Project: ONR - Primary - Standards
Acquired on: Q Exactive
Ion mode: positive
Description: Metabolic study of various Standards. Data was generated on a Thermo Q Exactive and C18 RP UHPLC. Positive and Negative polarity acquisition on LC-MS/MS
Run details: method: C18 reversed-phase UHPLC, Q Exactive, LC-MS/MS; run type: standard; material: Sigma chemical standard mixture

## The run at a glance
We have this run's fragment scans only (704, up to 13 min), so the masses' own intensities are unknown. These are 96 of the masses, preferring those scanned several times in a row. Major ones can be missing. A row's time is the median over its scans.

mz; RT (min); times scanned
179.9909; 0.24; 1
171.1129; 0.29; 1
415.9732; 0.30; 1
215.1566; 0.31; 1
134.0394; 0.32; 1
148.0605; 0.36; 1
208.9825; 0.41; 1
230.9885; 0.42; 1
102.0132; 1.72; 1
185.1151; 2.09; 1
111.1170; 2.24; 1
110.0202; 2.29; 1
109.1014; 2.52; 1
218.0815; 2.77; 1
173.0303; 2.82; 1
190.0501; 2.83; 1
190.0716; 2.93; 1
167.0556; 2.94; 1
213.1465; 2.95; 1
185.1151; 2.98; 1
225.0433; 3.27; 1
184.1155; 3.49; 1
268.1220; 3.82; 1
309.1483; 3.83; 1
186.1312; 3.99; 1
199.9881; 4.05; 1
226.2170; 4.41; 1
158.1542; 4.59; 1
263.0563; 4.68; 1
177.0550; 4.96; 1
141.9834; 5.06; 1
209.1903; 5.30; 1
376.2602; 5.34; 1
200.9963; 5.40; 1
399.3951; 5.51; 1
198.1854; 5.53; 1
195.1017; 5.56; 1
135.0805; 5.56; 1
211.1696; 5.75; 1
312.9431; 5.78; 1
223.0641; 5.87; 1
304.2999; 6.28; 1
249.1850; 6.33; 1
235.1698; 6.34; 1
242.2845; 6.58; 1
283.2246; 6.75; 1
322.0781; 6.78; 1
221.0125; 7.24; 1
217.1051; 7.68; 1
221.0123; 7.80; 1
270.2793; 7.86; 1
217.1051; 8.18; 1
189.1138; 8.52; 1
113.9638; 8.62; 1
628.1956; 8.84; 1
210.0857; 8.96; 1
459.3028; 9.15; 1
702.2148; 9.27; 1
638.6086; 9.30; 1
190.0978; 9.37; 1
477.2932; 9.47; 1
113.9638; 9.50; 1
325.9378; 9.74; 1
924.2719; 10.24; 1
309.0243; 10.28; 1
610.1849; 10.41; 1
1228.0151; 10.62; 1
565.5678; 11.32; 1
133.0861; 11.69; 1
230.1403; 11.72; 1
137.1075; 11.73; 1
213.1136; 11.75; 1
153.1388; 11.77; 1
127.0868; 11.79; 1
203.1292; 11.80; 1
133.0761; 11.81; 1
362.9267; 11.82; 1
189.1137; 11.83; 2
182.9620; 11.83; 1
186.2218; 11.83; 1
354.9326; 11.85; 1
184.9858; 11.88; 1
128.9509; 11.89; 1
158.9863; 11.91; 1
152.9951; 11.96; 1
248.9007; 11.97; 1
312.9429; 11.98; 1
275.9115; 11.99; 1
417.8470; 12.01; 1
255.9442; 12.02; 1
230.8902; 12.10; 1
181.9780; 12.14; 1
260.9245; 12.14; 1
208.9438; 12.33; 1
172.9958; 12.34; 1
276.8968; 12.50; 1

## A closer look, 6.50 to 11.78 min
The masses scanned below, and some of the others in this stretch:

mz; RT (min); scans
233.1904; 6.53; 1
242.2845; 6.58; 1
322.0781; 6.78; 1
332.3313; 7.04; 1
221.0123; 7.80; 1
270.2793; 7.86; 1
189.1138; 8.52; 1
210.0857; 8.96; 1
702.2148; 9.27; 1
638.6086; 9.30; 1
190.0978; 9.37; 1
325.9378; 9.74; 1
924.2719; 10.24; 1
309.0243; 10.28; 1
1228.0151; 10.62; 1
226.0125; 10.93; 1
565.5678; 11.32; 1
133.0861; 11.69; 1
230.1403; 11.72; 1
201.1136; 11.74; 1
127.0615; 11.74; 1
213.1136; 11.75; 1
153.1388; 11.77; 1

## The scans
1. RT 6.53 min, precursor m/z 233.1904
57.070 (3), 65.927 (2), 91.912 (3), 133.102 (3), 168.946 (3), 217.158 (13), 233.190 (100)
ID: Likely formula C16H24O ([M+H]+, ion C16H25O+). Confidence 0.94.
Candidates for C16H24O [M+H]+, with the chance of each:
1-(3,5-ditert-butylphenyl)ethanone, CC(=O)c1cc(C(C)(C)C)cc(C(C)(C)C)c1: 15%
something else: 85%
Annotated peaks:
m/z 233.190 C16H25O+ (precursor)
m/z 217.158 C15H21O+ loss of CH4
m/z 133.102 C10H13+
m/z 57.070 C4H9+

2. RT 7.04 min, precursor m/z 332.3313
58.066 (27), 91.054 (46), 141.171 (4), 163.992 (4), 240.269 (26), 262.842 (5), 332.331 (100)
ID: Ion formula C23H42N+; adduct and structure open. Confidence 1.00. Class: Benzene and substituted derivatives.
Annotated peaks:
m/z 332.331 C23H42N+ (precursor)
m/z 240.269 C16H34N+ loss of C7H8
m/z 91.054 C7H7+
m/z 58.066 C3H8N+

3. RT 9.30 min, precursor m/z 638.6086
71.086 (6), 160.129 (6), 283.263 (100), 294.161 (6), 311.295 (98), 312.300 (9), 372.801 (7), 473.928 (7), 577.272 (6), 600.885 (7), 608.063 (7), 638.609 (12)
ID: Ion formula C40H80NO4+; adduct and structure open. Confidence 0.95.
Annotated peaks:
m/z 638.609 C40H80NO4+ (precursor)
m/z 311.295 C20H39O2+
m/z 283.263 C18H35O2+
m/z 71.086 C5H11+

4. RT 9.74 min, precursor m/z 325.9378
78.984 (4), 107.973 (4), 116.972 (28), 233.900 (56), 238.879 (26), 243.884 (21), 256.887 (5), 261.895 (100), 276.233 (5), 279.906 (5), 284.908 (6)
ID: Likely inorganic or metal-containing ion. Confidence 0.80.

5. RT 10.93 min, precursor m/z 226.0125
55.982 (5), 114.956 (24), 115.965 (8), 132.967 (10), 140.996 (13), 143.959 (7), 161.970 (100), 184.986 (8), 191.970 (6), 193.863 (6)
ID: Likely inorganic or metal-containing ion. Confidence 0.80.

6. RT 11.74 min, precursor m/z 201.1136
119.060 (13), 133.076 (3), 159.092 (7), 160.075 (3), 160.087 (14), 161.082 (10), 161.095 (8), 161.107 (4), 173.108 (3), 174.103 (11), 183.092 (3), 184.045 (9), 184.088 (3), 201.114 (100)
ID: Tentative composition C11H13N4+. This spectrum alone may not be enough to confirm it. Confidence 0.75.
Annotated peaks:
m/z 201.114 C11H13N4+ (precursor)
m/z 174.103 C10H12N3+ loss of HCN
m/z 161.095 C9H11N3+•
m/z 161.082 C8H9N4+ loss of C3H4
m/z 160.087 C9H10N3+ loss of C2H3N
m/z 160.075 C8H8N4+•
m/z 159.092 C10H11N2+ loss of CH2N2
m/z 133.076 C8H9N2+ loss of C3H4N2
m/z 119.060 C7H7N2+ loss of C4H6N2

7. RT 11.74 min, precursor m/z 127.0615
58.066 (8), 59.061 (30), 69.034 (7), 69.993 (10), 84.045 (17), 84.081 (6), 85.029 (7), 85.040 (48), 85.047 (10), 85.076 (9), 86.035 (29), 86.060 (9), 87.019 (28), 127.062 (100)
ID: Ion formula C4H7N4O+; adduct and structure open.

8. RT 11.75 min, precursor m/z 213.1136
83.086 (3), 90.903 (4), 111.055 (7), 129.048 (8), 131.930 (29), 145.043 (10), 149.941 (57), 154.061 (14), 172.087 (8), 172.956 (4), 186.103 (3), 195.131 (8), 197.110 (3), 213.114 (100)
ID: Likely inorganic or metal-containing ion. A better scan would help confirm this. Confidence 0.78.

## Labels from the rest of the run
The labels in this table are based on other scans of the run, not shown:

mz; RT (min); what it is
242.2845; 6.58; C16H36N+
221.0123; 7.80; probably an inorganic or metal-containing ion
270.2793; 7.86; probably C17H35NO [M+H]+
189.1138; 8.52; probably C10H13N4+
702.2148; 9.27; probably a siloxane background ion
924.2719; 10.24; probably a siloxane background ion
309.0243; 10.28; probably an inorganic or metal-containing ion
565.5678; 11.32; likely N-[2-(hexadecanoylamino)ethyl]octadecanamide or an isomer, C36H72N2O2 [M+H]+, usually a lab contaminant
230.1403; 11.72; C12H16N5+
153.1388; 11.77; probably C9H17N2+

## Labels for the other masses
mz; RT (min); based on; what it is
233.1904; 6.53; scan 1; probably C16H24O [M+H]+
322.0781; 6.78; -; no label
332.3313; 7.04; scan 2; C23H42N+
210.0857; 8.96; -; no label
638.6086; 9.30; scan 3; C40H80NO4+
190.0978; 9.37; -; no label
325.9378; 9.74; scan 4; probably an inorganic or metal-containing ion
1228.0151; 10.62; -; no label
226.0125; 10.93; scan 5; probably an inorganic or metal-containing ion
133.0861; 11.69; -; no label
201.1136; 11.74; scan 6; tentatively C11H13N4+
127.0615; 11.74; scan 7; probably C4H7N4O+
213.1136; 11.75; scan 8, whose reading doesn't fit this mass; no label